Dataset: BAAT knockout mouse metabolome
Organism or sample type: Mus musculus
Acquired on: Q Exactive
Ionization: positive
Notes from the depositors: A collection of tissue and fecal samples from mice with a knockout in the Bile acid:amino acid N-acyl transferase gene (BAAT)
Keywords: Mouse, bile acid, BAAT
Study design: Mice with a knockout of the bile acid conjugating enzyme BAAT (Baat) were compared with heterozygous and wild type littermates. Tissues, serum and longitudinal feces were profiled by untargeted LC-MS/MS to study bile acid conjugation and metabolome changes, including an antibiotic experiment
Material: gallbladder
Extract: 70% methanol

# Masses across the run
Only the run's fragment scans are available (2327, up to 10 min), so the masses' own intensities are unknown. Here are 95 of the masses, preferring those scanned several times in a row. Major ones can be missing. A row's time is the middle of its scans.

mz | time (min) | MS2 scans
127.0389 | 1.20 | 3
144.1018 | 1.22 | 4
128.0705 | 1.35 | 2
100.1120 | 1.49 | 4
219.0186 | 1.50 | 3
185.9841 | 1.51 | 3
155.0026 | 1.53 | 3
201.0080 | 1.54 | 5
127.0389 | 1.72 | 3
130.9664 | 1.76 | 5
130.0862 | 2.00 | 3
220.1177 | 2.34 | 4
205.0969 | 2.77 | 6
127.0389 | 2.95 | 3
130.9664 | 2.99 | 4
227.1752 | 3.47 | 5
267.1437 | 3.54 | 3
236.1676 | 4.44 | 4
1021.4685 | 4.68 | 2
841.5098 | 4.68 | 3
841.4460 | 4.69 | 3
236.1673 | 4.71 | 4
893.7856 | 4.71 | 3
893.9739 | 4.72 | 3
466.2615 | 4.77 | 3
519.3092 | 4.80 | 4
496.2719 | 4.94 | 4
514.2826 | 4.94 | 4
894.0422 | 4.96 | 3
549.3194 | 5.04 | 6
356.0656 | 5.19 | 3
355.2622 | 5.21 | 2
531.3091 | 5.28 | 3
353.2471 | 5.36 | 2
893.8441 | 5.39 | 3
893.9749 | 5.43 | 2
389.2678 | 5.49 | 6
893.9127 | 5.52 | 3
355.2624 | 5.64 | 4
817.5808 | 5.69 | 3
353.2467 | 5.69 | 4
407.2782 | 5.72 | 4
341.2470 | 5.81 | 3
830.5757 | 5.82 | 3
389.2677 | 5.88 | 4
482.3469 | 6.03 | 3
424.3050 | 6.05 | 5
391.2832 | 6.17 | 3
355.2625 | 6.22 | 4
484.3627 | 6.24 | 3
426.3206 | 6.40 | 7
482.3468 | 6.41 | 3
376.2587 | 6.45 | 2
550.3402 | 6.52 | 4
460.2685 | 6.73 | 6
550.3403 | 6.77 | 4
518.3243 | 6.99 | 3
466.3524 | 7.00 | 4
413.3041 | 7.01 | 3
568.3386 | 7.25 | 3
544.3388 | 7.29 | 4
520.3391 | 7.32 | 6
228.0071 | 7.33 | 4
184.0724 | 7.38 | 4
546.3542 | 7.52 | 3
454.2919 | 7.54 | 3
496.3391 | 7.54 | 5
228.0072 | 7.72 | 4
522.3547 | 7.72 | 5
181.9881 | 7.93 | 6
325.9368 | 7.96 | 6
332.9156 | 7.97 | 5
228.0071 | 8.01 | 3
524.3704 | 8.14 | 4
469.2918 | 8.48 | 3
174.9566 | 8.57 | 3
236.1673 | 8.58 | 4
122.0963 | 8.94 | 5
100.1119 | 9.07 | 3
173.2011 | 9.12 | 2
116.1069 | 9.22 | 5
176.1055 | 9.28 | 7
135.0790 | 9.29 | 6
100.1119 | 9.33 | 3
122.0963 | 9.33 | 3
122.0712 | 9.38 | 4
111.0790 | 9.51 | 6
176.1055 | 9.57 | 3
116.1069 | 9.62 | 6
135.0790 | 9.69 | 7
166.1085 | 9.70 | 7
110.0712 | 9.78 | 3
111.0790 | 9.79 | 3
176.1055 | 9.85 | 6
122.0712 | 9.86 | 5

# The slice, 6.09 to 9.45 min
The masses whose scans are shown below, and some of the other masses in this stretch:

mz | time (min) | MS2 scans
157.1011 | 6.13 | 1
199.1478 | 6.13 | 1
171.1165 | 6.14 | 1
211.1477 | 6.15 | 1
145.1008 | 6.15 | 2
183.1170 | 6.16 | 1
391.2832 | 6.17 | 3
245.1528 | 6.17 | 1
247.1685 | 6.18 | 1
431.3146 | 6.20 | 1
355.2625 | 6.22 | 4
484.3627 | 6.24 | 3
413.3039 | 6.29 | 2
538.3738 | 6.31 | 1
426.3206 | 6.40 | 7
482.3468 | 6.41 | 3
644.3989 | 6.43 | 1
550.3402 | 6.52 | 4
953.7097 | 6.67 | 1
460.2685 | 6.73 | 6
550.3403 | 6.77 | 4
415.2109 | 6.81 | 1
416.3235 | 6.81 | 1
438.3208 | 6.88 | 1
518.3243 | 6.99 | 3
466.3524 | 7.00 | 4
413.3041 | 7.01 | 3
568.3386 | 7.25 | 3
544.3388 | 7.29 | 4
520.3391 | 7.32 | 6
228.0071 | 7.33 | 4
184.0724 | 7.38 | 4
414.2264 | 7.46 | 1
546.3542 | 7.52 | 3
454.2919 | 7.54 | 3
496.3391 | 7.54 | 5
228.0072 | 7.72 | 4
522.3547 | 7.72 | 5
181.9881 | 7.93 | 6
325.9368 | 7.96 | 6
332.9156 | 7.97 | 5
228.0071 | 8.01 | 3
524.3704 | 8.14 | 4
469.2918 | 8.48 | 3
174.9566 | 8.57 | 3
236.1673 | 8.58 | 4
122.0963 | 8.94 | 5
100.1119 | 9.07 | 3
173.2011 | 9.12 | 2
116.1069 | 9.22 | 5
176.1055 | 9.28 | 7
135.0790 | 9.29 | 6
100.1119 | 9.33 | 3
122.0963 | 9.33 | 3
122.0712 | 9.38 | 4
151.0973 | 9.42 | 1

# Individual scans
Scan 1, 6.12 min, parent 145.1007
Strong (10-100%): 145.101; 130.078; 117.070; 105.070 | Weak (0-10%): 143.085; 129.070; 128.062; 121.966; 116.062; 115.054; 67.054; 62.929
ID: Fragments: 117.070 C9H9+, 105.070 C8H9+. The ion is C11H13+. (p = 1.00)

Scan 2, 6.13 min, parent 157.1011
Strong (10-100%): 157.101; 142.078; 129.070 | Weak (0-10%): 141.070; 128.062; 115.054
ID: The ion is C12H13+. (p = 1.00)

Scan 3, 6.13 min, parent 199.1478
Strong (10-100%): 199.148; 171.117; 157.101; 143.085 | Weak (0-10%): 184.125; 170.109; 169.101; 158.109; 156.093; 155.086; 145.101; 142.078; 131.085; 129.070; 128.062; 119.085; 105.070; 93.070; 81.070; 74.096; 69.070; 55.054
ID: Assigned ions: 171.117 C13H15+, 157.101 C12H13+, 143.085 C11H11+, 129.070 C10H9+, 119.085 C9H11+, 105.070 C8H9+. The ion is C15H19+. (p = 1.00)

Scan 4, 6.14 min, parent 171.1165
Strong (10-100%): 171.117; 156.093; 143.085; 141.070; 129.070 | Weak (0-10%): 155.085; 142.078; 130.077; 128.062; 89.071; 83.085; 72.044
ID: Peaks explained: 143.085 C11H11+, 141.070 C11H9+, 129.070 C10H9+. The ion is C13H15+. (p = 0.98)

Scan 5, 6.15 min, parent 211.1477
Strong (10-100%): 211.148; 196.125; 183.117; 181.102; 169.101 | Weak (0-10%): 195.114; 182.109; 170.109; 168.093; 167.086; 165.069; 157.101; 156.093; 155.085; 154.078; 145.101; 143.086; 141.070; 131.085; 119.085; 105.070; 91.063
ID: Assigned ions: 183.117 C14H15+, 181.102 C14H13+, 169.101 C13H13+, 155.085 C12H11+, 141.070 C11H9+, 119.085 C9H11+. The ion is C16H19+. (p = 1.00)

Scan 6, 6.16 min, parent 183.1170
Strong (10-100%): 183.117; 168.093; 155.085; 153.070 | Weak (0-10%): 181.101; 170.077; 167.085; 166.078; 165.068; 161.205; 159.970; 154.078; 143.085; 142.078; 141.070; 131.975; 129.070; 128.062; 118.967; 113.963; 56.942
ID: The ion is C14H15+. (p = 1.00).
Candidates for C14H16O [M+H-H2O]+, with the chance of each: 2-(4-methylnaphthalen-1-yl)propan-2-ol, Cc1ccc(C(C)(C)O)c2ccccc12, p=0.06; 2-(4-methylnaphthalen-1-yl)propan-1-ol, Cc1ccc(C(C)CO)c2ccccc12, p=0.05; other, p=0.89

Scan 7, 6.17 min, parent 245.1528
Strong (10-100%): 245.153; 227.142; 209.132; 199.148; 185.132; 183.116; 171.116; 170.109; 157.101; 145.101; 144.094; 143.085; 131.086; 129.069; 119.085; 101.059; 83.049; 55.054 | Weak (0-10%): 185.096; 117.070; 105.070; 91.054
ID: Fragments: 185.132 C14H17+, 145.101 C11H13+. The ion is C16H21O2+. (p = 0.99)

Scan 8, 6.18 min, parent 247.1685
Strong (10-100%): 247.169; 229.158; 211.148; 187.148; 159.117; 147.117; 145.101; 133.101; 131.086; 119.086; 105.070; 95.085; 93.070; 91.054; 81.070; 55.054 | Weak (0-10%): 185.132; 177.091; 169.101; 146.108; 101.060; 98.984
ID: Peaks explained: 187.148 C14H19+, 119.086 C9H11+, 105.070 C8H9+. The ion is C16H23O2+. (p = 1.00)

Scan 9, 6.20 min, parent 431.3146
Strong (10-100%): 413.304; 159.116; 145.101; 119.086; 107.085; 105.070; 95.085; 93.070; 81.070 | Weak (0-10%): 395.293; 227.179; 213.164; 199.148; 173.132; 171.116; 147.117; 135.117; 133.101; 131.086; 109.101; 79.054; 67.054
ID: The ion is C27H43O4+. (p = 1.00)

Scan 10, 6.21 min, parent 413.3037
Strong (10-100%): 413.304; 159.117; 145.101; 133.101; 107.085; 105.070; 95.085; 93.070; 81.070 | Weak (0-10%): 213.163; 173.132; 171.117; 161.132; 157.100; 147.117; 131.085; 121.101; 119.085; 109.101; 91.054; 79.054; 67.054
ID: Fragment formulas: 145.101 C11H13+, 105.070 C8H9+, 95.085 C7H11+. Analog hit: Dehydroeburicoic acid | C=C(CCC(C(=O)O)C1CCC2(C)C3=CCC4C(C)(CCC(O)C4(C)C)C3=CCC12C)C(C)C | [M+H]+ | delta -56.0626 | -C4H8. Ion C27H41O3+, neutral C27H40O3. The formula is firmer than the structure.

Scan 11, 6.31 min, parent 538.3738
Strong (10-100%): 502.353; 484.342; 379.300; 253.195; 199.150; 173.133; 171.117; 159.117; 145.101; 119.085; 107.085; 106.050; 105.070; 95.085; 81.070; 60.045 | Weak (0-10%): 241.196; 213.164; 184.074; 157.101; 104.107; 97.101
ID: Ion C30H52NO7+, likely [M+H]+ of C30H51NO7; structure open. (p = 0.96). Likely class: Steroids and steroid derivatives.
Candidates for C30H51NO7 [M+H]+, with the chance of each: CC(CCCC(C)C1CCC2C3C(O)CC4CC(O)CCC4(C)C3CC(O)C12C)C(=O)NC(CO)C(=O)O (in silico), p=0.15; other, p=0.85

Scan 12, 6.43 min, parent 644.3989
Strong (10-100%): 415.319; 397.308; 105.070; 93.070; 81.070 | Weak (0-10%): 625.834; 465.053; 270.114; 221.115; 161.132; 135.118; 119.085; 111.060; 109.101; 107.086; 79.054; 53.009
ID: Ion C33H58NO11+, likely [M+NH4]+ of C33H54O11; structure open. (p = 0.94)

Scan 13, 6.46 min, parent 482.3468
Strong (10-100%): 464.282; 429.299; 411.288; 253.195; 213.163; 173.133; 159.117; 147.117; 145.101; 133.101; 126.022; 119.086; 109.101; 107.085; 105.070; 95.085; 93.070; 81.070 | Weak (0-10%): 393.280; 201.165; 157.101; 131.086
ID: Level 3: related to the [M+NH4]+ ion of trihydroxycholestanoic acid, CC(CCCC(C)C1CCC2C3C(O)CC4CC(O)CCC4(C)C3CC(O)C12C)C(=O)O, with +O -H2 (+13.9793 Da). Likely C27H44O6, observed as [M+NH4]+. Likely change: CH2 oxidized to a carbonyl. The link is tentative.

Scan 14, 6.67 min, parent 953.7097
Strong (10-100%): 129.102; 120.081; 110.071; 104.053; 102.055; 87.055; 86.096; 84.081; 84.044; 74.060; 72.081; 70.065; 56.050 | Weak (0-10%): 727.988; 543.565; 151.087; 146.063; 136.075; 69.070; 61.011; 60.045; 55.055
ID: Fragments with one fitting formula: 129.102 C6H13N2O+, 86.096 C5H12N+, 84.081 C5H10N+, 84.044 C4H6NO+, 70.065 C4H8N+.

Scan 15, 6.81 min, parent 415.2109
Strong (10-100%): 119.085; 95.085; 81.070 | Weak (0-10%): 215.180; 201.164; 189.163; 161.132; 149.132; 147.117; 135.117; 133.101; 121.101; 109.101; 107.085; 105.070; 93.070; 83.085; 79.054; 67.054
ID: Tentative composition C24H31O6+. A better scan would help confirm this. (p = 0.84)

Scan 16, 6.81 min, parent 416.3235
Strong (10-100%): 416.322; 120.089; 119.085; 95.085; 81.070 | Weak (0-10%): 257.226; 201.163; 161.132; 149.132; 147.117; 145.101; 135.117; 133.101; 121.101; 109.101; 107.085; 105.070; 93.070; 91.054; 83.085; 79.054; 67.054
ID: Tentative composition C27H43O3+. What was isolated is the M+1 isotope of that ion. (p = 0.77)

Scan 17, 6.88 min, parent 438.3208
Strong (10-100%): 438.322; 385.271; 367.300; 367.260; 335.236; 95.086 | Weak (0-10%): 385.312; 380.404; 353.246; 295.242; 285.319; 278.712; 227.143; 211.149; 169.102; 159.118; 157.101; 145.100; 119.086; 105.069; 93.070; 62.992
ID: Ion C25H44NO5+, likely [M+NH4]+ of C25H40O5; structure open.

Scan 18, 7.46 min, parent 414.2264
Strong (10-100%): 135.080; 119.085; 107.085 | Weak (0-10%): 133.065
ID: Peaks explained: 135.080 C9H11O+, 119.085 C9H11+, 107.085 C8H11+. Tentative composition C24H32NO5+. (p = 0.82)

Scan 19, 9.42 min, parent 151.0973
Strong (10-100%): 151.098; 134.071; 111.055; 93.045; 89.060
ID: Tentative composition C7H11N4+. (p = 0.53)

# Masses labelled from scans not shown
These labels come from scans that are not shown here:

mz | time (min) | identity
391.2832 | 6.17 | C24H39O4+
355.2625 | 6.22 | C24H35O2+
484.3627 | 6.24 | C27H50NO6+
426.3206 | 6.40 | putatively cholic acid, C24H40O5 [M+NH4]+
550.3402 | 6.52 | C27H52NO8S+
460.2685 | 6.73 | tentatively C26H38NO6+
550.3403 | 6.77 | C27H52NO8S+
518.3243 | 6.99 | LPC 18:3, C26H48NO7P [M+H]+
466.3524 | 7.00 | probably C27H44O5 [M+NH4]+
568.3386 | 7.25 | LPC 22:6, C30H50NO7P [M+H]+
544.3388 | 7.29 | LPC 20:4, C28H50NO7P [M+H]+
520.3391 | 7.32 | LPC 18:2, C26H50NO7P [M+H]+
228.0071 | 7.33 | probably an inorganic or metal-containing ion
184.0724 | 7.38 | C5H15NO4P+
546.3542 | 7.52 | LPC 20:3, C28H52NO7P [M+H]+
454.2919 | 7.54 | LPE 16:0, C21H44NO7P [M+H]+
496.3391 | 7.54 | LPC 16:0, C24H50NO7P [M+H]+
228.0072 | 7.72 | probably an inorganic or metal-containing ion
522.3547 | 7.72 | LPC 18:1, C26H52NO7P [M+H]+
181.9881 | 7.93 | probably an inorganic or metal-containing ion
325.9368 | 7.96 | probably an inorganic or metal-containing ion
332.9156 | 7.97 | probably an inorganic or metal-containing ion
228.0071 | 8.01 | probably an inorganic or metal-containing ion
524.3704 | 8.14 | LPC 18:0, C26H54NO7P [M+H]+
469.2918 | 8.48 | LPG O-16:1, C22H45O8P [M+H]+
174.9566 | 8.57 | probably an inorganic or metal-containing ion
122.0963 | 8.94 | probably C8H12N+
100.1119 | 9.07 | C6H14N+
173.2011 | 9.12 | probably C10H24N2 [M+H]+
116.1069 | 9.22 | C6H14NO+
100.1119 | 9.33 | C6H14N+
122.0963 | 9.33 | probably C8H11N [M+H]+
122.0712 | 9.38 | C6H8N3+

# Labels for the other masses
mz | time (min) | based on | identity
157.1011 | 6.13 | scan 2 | C12H13+
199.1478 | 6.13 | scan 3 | C15H19+
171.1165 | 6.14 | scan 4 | C13H15+
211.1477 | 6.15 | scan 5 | C16H19+
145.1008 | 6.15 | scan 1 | C11H13+
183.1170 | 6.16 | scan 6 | C14H15+
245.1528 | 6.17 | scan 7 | C16H21O2+
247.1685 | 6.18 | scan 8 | C16H23O2+
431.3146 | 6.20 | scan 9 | C27H43O4+
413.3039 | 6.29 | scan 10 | probably C27H40O3 [M+H]+
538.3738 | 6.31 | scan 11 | probably C30H51NO7 [M+H]+
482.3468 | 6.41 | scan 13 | probably C27H44O6 [M+NH4]+
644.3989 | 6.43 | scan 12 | probably C33H54O11 [M+NH4]+
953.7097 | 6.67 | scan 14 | unassigned
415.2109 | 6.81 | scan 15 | tentatively C24H31O6+
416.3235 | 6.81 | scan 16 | perhaps an isotope peak of C27H43O3+
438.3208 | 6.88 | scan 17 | probably C25H40O5 [M+NH4]+
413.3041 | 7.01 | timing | probably [M+H-2H2O]+ of the molecule that gives 466.3524 (C27H44O5)
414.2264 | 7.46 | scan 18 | tentatively C24H32NO5+
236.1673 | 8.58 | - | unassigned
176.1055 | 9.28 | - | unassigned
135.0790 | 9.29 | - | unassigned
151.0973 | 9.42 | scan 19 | tentatively C7H11N4+

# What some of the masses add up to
- At 7.00 min, 2 masses probably come from one molecule, C27H44O5: 466.3524 [M+NH4]+ and 413.3041 [M+H-2H2O]+.